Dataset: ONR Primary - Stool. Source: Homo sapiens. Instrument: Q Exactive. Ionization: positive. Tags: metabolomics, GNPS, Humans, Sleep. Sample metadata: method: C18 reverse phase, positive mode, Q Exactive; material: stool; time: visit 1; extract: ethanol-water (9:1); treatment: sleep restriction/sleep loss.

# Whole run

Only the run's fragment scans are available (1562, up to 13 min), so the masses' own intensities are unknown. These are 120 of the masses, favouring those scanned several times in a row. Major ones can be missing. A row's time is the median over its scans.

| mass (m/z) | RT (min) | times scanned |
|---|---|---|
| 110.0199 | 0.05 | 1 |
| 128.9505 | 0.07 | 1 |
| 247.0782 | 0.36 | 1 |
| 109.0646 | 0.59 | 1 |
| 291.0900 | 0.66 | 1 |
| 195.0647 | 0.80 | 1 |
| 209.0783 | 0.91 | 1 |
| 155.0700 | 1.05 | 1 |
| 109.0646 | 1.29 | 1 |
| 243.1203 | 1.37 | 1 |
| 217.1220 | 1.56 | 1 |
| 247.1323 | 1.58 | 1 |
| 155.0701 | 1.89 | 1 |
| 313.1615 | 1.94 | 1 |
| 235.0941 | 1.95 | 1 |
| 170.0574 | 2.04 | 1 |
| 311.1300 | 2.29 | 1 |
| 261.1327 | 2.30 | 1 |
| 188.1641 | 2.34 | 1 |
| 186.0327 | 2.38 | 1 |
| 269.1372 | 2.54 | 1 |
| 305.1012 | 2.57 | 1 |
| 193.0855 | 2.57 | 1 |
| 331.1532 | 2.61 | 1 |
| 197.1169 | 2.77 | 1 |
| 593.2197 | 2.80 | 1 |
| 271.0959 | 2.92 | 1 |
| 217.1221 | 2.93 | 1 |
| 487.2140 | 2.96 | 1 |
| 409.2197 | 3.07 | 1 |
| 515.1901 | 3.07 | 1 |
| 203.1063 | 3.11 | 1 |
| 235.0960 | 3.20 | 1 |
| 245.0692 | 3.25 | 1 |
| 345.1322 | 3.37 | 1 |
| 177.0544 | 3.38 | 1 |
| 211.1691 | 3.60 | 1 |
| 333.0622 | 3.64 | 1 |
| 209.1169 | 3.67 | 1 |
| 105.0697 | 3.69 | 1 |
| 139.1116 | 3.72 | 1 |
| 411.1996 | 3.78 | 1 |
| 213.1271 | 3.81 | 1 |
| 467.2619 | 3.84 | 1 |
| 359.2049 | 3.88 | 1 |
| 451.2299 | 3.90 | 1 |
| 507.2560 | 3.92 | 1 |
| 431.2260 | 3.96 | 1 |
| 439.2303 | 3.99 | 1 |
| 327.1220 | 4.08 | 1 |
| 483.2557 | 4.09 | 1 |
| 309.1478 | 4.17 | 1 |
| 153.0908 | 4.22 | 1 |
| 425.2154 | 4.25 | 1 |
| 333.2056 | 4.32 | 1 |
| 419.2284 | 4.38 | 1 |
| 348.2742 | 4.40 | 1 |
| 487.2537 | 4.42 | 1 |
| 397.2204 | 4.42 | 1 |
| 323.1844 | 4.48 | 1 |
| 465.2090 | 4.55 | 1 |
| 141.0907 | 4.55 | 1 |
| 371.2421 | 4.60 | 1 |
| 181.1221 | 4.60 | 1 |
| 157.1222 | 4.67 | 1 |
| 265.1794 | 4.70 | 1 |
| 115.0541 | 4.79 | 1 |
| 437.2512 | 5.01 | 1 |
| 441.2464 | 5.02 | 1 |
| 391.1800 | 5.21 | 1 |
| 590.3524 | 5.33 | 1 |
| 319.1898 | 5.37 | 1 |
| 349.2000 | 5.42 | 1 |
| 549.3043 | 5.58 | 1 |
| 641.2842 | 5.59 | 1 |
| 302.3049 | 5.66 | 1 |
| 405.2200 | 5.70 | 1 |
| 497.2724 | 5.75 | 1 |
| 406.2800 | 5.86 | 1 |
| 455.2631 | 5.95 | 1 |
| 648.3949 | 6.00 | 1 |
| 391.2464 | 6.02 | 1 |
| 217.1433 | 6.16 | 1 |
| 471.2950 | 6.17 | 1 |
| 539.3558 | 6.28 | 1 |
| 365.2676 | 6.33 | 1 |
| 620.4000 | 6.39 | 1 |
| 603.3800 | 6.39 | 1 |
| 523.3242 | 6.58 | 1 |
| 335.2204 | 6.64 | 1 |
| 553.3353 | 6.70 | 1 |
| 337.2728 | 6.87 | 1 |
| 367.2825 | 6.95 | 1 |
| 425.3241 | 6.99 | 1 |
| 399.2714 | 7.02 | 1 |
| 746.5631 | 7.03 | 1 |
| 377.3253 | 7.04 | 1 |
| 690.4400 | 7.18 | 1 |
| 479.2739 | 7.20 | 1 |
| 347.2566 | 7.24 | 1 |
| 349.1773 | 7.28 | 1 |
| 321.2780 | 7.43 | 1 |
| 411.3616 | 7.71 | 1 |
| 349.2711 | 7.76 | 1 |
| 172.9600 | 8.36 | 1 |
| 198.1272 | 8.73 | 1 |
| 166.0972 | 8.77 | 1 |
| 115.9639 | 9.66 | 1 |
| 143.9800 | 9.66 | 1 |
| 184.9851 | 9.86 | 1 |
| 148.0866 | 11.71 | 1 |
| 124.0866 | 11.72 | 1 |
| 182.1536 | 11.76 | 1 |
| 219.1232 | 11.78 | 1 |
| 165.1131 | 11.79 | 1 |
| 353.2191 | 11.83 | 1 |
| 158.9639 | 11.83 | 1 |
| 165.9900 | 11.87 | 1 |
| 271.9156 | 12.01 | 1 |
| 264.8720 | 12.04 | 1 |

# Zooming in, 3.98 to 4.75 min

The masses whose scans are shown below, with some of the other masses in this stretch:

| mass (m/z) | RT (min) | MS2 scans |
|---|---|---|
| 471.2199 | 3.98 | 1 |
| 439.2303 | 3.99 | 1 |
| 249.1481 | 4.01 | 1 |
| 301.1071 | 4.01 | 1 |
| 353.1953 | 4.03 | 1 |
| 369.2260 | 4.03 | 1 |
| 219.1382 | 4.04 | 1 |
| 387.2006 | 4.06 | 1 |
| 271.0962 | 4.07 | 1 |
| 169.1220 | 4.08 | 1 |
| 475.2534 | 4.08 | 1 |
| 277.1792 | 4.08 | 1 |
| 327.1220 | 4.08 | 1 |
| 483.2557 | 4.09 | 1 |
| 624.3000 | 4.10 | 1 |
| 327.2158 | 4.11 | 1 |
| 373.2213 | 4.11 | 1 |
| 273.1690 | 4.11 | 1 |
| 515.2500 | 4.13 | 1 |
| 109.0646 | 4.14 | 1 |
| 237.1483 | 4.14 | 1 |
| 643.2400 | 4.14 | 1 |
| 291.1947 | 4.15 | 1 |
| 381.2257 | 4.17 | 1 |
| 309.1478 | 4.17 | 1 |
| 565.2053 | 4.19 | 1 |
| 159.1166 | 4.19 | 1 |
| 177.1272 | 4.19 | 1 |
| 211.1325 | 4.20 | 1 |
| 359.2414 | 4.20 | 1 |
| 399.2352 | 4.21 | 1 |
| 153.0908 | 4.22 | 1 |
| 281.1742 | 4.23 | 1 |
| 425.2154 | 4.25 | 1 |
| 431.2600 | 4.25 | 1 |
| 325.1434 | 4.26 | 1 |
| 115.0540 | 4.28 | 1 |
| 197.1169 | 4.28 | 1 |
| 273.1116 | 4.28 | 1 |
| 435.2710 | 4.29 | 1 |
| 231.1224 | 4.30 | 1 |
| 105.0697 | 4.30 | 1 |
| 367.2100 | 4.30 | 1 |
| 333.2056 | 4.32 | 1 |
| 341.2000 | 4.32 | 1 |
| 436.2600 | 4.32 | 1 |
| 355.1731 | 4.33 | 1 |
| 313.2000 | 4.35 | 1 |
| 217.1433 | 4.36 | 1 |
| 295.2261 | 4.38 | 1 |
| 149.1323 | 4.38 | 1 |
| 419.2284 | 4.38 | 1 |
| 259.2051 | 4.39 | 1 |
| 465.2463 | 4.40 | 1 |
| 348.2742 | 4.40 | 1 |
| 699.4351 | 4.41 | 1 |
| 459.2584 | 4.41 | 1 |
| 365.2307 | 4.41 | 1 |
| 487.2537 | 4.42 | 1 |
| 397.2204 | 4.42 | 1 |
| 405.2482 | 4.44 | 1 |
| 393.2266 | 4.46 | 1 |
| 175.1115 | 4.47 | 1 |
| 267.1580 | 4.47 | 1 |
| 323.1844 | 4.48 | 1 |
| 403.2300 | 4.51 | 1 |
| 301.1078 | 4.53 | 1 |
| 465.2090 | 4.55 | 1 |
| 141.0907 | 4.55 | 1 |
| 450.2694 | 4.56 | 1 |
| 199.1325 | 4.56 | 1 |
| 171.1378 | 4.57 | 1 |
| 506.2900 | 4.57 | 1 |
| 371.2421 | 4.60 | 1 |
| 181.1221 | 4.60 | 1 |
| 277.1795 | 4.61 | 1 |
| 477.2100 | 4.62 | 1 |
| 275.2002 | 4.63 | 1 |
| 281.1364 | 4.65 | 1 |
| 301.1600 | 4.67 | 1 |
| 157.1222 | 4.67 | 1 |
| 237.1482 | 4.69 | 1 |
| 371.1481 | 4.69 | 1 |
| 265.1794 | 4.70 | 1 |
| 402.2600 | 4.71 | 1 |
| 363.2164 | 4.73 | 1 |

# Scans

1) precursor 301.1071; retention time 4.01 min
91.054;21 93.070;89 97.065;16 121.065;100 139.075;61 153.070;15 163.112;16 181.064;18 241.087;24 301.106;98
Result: Composition C17H17O5+; not identified further.
Peaks:
  91.054 C7H7+
  93.070 C7H9+
  97.065 C6H9O+
  121.065 C8H9O+ loss of C9H8O4
  139.075 C8H11O2+ loss of C9H6O3
  153.070 C12H9+ loss of C5H8O5
  181.064 C13H9O+ loss of C4H8O4
  241.087 C15H13O3+ loss of C2H4O2
  301.106 C17H17O5+ (precursor)

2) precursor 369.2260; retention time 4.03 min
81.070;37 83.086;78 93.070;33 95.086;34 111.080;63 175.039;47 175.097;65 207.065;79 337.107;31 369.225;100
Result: Formula candidates: C20H33O6+ 0.54. If C20H33O6+: assigned ions: 175.097 C8H15O4+, 175.039 C10H7O3+, 111.080 C7H11O+, 95.086 C7H11+, 93.070 C7H9+, 83.086 C6H11+, 81.070 C6H9+.

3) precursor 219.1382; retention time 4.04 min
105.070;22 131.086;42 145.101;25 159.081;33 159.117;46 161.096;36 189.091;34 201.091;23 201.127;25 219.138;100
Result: Composition C14H19O2+; not identified further.
Peaks:
  105.070 C8H9+ loss of C6H10O2
  131.086 C10H11+ loss of C4H8O2
  145.101 C11H13+ loss of C3H6O2
  159.081 C11H11O+ loss of C3H8O
  159.117 C12H15+ loss of C2H4O2
  161.096 C11H13O+ loss of C3H6O
  189.091 C12H13O2+ loss of C2H6
  201.127 C14H17O+ loss of H2O
  219.138 C14H19O2+ (precursor)

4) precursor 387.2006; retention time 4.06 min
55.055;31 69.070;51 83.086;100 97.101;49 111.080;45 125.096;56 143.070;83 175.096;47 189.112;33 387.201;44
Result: Composition C19H31O8+; not identified further.
Peaks:
  55.055 C4H7+
  69.070 C5H9+
  83.086 C6H11+
  97.101 C7H13+
  111.080 C7H11O+
  143.070 C7H11O3+
  175.096 C8H15O4+
  189.112 C9H17O4+ loss of C10H14O4
  387.201 C19H31O8+ (precursor)

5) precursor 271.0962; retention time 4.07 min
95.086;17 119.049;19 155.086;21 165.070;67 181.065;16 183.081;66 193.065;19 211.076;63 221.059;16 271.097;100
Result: C16H15O4+; most likely C16H14O4 as [M+H]+. No structure assigned. Likely class: Stilbenes.
Peaks:
  119.049 C8H7O+ loss of C8H8O3
  155.086 C12H11+ loss of C4H4O4
  165.070 C13H9+ loss of C3H6O4
  181.065 C13H9O+ loss of C3H6O3
  183.081 C13H11O+ loss of C3H4O3
  193.065 C14H9O+ loss of C2H6O3
  211.076 C14H11O2+ loss of C2H4O2
  221.059 C15H9O2+
  271.097 C16H15O4+ (precursor)
Possible structures for C16H14O4 [M+H]+ (probability):
  COc1cc(C=Cc2ccc(O)c(C=O)c2)ccc1O 0.12
  COc1cc(C=Cc2ccc(O)cc2)cc(C=O)c1O (in silico) 0.05
  not listed 0.83

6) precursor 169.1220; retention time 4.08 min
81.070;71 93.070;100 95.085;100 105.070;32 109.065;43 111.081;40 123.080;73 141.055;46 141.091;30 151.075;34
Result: C10H17O2+; most likely C10H16O2 as [M+H]+. No structure assigned.
Peaks:
  81.070 C6H9+ loss of C4H8O2
  93.070 C7H9+ loss of C3H8O2
  95.085 C7H11+ loss of C3H6O2
  105.070 C8H9+
  109.065 C7H9O+ loss of C3H8O
  111.081 C7H11O+ loss of C3H6O
  141.091 C8H13O2+ loss of C2H4

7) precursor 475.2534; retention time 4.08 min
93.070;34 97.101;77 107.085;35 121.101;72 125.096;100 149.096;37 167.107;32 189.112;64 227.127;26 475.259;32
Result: Level 4: C23H39O10+.
Peaks:
  93.070 C7H9+
  97.101 C7H13+
  107.085 C8H11+
  149.096 C10H13O+
  167.107 C10H15O2+
  189.112 C9H17O4+
  227.127 C12H19O4+

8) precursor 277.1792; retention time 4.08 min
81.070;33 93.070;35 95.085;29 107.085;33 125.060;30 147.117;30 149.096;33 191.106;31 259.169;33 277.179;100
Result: Composition C17H25O3+; not identified further.
Peaks:
  81.070 C6H9+ loss of C11H16O3
  93.070 C7H9+ loss of C10H16O3
  95.085 C7H11+ loss of C10H14O3
  107.085 C8H11+ loss of C9H14O3
  125.060 C7H9O2+ loss of C10H16O
  147.117 C11H15+ loss of C6H10O3
  149.096 C10H13O+ loss of C7H12O2
  191.106 C12H15O2+ loss of C5H10O
  259.169 C17H23O2+ loss of H2O
  277.179 C17H25O3+ (precursor)

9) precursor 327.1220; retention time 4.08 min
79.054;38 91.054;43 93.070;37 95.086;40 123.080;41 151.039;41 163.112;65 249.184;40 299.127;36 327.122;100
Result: Ion formula probably C19H19O5+.
Peaks:
  79.054 C6H7+
  91.054 C7H7+
  93.070 C7H9+
  95.086 C7H11+
  151.039 C8H7O3+ loss of C11H12O2
  163.112 C11H15O+ loss of C8H4O4
  299.127 C18H19O4+ loss of CO
  327.122 C19H19O5+ (precursor)

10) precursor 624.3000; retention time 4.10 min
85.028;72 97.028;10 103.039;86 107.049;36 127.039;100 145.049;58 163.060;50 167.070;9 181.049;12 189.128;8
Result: C31H46NO12+; most likely C31H42O12 as [M+NH4]+. No structure assigned.
Peaks:
  85.028 C4H5O2+
  97.028 C5H5O2+
  103.039 C4H7O3+
  107.049 C7H7O+
  127.039 C6H7O3+
  145.049 C6H9O4+
  163.060 C6H11O5+
  167.070 C9H11O3+
  181.049 C9H9O4+
  189.128 C13H17O+
Possible structures for C31H42O12 [M+NH4]+ (probability):
  CC(O)(CC(=O)O)CC(=O)OCC1OC(OC(CCCCc2ccc(O)cc2)CCc2ccc(O)cc2)C(O)C(O)C1O (in silico) 0.15
  not listed 0.85

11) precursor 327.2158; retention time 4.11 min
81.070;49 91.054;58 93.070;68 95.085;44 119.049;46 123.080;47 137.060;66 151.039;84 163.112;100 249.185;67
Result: C18H31O5+; most likely C18H30O5 as [M+H]+. No structure assigned.
Peaks:
  81.070 C6H9+
  91.054 C7H7+
  93.070 C7H9+
  95.085 C7H11+
  119.049 C8H7O+
  137.060 C8H9O2+ loss of C10H22O3
  151.039 C8H7O3+
  163.112 C11H15O+ loss of C7H16O4
  249.185 C16H25O2+ loss of C2H6O3

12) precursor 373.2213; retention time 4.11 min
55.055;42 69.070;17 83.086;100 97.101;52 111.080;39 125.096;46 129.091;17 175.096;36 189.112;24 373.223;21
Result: Ion formula probably C19H33O7+.
Peaks:
  55.055 C4H7+
  69.070 C5H9+
  83.086 C6H11+
  97.101 C7H13+
  111.080 C7H11O+
  129.091 C7H13O2+
  175.096 C8H15O4+ loss of C11H18O3
  189.112 C9H17O4+ loss of C10H16O3
  373.223 C19H33O7+ (precursor)

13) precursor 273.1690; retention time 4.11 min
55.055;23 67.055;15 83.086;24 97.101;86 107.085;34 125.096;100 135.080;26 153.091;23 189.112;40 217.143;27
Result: C14H25O5+; most likely C14H24O5 as [M+H]+. No structure assigned.
Peaks:
  55.055 C4H7+
  67.055 C5H7+
  83.086 C6H11+ loss of C8H14O5
  97.101 C7H13+ loss of C7H12O5
  107.085 C8H11+ loss of C6H14O5
  153.091 C9H13O2+ loss of C5H12O3
  189.112 C9H17O4+ loss of C5H8O
  217.143 C11H21O4+ loss of C3H4O

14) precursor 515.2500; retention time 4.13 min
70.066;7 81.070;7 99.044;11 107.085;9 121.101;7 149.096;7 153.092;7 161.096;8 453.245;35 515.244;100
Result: Low-mass fragments fit 149.096 C10H13O+, 107.085 C8H11+, 99.044 C5H7O2+, 81.070 C6H9+, 70.066 C4H8N+.

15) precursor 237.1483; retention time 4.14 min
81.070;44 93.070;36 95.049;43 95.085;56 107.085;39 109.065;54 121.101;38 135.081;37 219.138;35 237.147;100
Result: Level 3: related to the [M+H-2H2O]+ ion of Dihydroartemisinin, CC1CCC2C(C)C(O)OC3OC4(C)CCC1C32OO4, with -C (-12.0000 Da). Ion formula C14H21O3+. The formula is firmer than the structure.
Peaks:
  81.070 C6H9+ loss of C8H12O3
  93.070 C7H9+ loss of C7H12O3
  95.049 C6H7O+ loss of C8H14O2
  95.085 C7H11+ loss of C7H10O3
  107.085 C8H11+ loss of C6H10O3
  109.065 C7H9O+ loss of C7H12O2
  219.138 C14H19O2+ loss of H2O
  237.147 C14H21O3+ (precursor)

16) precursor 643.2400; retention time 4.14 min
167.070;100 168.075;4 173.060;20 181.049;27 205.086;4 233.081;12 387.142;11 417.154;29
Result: C33H39O13+; most likely C33H38O13 as [M+H]+. No structure assigned. Likely class: Furanoid lignans.
Peaks:
  167.070 C9H11O3+
  173.060 C11H9O2+
  181.049 C9H9O4+
  205.086 C12H13O3+
  233.081 C13H13O4+
  417.154 C22H25O8+

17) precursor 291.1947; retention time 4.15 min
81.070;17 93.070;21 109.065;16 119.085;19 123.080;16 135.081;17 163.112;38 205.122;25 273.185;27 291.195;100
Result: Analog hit: Isopetasol | CC(C)=C1CC2(C)C(=CC1=O)CCC(O)C2C | [M+H]+ | delta +56.0262 | +C3H4O. Ion C18H27O3+, neutral C18H26O3. The scaffold is a hypothesis.
Peaks:
  81.070 C6H9+
  93.070 C7H9+ loss of C11H18O3
  109.065 C7H9O+ loss of C11H18O2
  119.085 C9H11+ loss of C9H16O3
  163.112 C11H15O+ loss of C7H12O2
  205.122 C13H17O2+ loss of C5H10O
  273.185 C18H25O2+ loss of H2O
  291.195 C18H27O3+ (precursor)

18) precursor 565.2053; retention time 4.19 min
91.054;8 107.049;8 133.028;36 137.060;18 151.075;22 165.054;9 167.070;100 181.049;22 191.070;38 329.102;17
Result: Composition C31H33O10+; not identified further.
Peaks:
  91.054 C7H7+
  107.049 C7H7O+
  133.028 C8H5O2+
  137.060 C8H9O2+
  151.075 C9H11O2+
  165.054 C9H9O3+
  167.070 C9H11O3+
  181.049 C9H9O4+
  191.070 C11H11O3+
  329.102 C18H17O6+

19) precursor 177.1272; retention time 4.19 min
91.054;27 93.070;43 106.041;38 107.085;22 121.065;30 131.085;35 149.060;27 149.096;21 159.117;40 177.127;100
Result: Composition C12H17O+; not identified further.
Peaks:
  91.054 C7H7+ loss of C5H10O
  93.070 C7H9+ loss of C5H8O
  106.041 C7H6O+•
  107.085 C8H11+ loss of C4H6O
  121.065 C8H9O+ loss of C4H8
  131.085 C10H11+ loss of C2H6O
  149.096 C10H13O+ loss of C2H4
  159.117 C12H15+ loss of H2O
  177.127 C12H17O+ (precursor)

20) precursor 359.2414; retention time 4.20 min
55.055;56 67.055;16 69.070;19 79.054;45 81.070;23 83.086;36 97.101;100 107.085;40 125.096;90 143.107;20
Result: Level 3: related to the [M+H]+ ion of Dibutyl nonanedioate, CCCCOC(=O)CCCCCCCC(=O)OCCCC, with +C2H2O2 (+58.0055 Da). Formula C19H34O6, [M+H]+. The link is tentative.
Peaks:
  55.055 C4H7+
  67.055 C5H7+
  69.070 C5H9+
  79.054 C6H7+
  81.070 C6H9+
  83.086 C6H11+
  97.101 C7H13+
  107.085 C8H11+
  143.107 C8H15O2+

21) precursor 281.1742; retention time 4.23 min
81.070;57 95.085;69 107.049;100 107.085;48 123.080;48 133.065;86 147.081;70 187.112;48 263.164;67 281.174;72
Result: Composition C16H25O4+; not identified further.
Peaks:
  81.070 C6H9+
  95.085 C7H11+ loss of C9H14O4
  107.049 C7H7O+ loss of C9H18O3
  107.085 C8H11+ loss of C8H14O4
  133.065 C9H9O+ loss of C7H16O3
  147.081 C10H11O+ loss of C6H14O3
  187.112 C13H15O+
  263.164 C16H23O3+ loss of H2O
  281.174 C16H25O4+ (precursor)

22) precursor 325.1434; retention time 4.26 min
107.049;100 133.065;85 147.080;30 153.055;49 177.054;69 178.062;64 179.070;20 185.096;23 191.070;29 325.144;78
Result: Composition C20H21O4+; not identified further.
Peaks:
  107.049 C7H7O+
  133.065 C9H9O+ loss of C11H12O3
  147.080 C10H11O+ loss of C10H10O3
  153.055 C8H9O3+ loss of C12H12O
  177.054 C10H9O3+ loss of C10H12O
  178.062 C10H10O3+•
  179.070 C10H11O3+ loss of C10H10O
  185.096 C13H13O+ loss of C7H8O3
  191.070 C11H11O3+ loss of C9H10O
  325.144 C20H21O4+ (precursor)

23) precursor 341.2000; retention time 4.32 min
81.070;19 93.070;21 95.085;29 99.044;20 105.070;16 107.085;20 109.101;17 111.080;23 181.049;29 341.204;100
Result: Low-mass fragments fit 111.080 C7H11O+, 109.101 C8H13+, 107.085 C8H11+, 105.070 C8H9+, 99.044 C5H7O2+, 95.085 C7H11+, 93.070 C7H9+, 81.070 C6H9+.

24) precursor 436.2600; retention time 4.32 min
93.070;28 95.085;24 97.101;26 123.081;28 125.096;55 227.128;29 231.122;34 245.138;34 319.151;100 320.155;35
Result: Low-mass fragments fit 97.101 C7H13+, 95.085 C7H11+, 93.070 C7H9+.

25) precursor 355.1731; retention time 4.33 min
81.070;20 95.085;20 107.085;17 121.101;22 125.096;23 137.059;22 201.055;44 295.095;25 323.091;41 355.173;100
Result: Low-mass fragments fit 107.085 C8H11+, 95.085 C7H11+, 81.070 C6H9+.

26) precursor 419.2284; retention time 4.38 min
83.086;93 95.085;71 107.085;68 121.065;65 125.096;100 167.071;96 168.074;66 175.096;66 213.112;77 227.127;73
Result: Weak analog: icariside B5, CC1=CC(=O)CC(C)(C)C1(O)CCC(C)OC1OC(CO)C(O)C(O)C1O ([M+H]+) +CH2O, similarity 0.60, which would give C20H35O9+. Formula candidates: C21H31N4O5+ 0.28. Low-mass fragments fit 167.071 C9H11O3+, 121.065 C8H9O+, 107.085 C8H11+, 95.085 C7H11+, 83.086 C6H11+.

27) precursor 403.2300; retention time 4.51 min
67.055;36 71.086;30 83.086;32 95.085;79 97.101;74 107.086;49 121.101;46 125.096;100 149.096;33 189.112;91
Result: Low-mass fragments fit 149.096 C10H13O+, 107.086 C8H11+, 97.101 C7H13+, 95.085 C7H11+, 83.086 C6H11+, 71.086 C5H11+, 67.055 C5H7+.

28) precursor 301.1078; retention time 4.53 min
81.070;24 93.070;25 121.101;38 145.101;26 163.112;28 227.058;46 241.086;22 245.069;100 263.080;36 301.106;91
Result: Ion formula probably C17H17O5+. This scan alone may not settle the call.
Peaks:
  81.070 C6H9+
  93.070 C7H9+
  145.101 C11H13+ loss of C6H4O5
  241.086 C15H13O3+ loss of C2H4O2
  301.106 C17H17O5+ (precursor)

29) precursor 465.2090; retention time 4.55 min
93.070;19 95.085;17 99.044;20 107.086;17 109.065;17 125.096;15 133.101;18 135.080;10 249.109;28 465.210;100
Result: Low-mass fragments fit 133.101 C10H13+, 109.065 C7H9O+, 107.086 C8H11+, 99.044 C5H7O2+, 95.085 C7H11+, 93.070 C7H9+.

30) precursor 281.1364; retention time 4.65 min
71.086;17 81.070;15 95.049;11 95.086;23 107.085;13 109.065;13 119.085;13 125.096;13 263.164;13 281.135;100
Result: Low-mass fragments fit 119.085 C9H11+, 109.065 C7H9O+, 107.085 C8H11+, 95.086 C7H11+, 95.049 C6H7O+, 81.070 C6H9+, 71.086 C5H11+.

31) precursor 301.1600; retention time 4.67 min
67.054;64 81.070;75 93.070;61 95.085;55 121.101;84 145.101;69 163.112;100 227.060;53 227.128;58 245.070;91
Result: Low-mass fragments fit 163.112 C11H15O+, 145.101 C11H13+, 95.085 C7H11+, 93.070 C7H9+, 81.070 C6H9+, 67.054 C5H7+.

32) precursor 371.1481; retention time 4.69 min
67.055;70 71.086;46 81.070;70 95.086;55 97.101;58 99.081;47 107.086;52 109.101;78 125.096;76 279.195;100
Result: Ion formula probably C21H23O6+. This spectrum alone may not be enough to confirm it.
Peaks:
  67.055 C5H7+
  71.086 C5H11+
  81.070 C6H9+
  95.086 C7H11+
  97.101 C7H13+
  99.081 C6H11O+
  107.086 C8H11+
  109.101 C8H13+

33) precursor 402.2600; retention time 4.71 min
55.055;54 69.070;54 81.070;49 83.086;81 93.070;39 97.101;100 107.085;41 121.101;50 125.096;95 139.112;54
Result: Formula candidates: C19H36N3O6+ 0.09. Low-mass fragments fit 139.112 C9H15O+, 107.085 C8H11+, 97.101 C7H13+, 93.070 C7H9+, 83.086 C6H11+, 81.070 C6H9+, 69.070 C5H9+, 55.055 C4H7+.

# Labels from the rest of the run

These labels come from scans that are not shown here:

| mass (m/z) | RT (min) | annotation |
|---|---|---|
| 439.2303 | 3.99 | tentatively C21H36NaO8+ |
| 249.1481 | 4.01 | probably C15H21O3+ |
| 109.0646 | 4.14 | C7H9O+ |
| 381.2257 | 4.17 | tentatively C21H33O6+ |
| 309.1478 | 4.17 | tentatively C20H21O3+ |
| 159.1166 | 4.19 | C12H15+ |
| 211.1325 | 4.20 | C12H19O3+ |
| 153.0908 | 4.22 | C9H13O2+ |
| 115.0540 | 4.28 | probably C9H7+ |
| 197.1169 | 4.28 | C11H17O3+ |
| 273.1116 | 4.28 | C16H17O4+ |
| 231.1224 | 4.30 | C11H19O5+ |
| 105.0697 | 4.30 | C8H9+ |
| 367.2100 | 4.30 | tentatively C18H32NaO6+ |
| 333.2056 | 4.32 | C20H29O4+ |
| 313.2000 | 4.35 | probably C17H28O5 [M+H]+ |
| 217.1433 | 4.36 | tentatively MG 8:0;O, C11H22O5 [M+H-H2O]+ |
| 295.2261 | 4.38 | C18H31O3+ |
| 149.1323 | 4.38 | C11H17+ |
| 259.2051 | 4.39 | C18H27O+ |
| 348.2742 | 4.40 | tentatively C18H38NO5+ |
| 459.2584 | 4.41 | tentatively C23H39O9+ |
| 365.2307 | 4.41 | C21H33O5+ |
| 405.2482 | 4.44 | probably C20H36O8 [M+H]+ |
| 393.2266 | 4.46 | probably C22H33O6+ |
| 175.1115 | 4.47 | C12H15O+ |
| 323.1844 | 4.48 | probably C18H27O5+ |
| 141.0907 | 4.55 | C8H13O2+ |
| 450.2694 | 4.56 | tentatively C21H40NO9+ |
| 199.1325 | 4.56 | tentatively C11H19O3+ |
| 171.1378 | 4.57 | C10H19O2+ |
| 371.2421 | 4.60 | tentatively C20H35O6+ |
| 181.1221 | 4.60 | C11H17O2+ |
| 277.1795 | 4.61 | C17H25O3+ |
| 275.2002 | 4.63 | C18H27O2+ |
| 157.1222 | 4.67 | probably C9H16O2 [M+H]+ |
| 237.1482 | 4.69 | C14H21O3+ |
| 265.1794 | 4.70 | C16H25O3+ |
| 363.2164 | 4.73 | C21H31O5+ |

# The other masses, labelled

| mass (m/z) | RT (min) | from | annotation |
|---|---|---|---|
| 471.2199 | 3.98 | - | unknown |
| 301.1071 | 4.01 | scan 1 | C17H17O5+ |
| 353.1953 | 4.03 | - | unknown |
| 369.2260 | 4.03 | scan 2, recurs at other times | unknown (perhaps background, or a peak's tail) |
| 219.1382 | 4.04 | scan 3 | C14H19O2+ |
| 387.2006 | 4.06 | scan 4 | C19H31O8+ |
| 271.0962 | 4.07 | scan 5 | probably C16H14O4 [M+H]+ |
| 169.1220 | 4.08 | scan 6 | probably C10H16O2 [M+H]+ |
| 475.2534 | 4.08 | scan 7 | C23H39O10+ |
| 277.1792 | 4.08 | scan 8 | C17H25O3+ |
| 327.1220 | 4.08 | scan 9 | tentatively C19H19O5+ |
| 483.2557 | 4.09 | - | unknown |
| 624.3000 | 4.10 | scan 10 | probably C31H42O12 [M+NH4]+ |
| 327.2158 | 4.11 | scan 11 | probably C18H30O5 [M+H]+ |
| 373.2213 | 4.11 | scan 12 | tentatively C19H33O7+ |
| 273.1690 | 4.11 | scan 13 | probably C14H24O5 [M+H]+ |
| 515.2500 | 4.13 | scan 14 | unknown |
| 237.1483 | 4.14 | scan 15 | C14H21O3+ |
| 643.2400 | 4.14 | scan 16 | probably C33H38O13 [M+H]+ |
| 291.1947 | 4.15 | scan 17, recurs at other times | probably C18H26O3 [M+H]+ (perhaps background, or a peak's tail) |
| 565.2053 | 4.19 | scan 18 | C31H33O10+ |
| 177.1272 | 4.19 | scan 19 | C12H17O+ |
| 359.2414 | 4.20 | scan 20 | probably C19H34O6 [M+H]+ |
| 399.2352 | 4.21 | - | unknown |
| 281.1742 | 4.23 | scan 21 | C16H25O4+ |
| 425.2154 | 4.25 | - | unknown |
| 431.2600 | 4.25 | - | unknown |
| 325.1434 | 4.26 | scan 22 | C20H21O4+ |
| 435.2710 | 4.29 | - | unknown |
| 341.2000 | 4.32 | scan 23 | unknown |
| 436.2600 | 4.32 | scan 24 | unknown |
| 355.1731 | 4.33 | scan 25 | unknown |
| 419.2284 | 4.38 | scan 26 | unknown |
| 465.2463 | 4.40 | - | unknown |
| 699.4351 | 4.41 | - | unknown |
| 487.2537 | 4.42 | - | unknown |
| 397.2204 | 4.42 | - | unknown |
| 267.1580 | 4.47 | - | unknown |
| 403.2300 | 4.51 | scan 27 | unknown |
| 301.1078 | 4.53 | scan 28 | tentatively C17H17O5+ |
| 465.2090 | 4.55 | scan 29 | unknown |
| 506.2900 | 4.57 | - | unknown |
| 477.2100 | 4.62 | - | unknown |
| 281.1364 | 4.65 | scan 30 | unknown |
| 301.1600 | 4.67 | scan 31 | unknown |
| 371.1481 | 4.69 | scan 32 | tentatively C21H23O6+ |
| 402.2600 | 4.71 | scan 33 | unknown |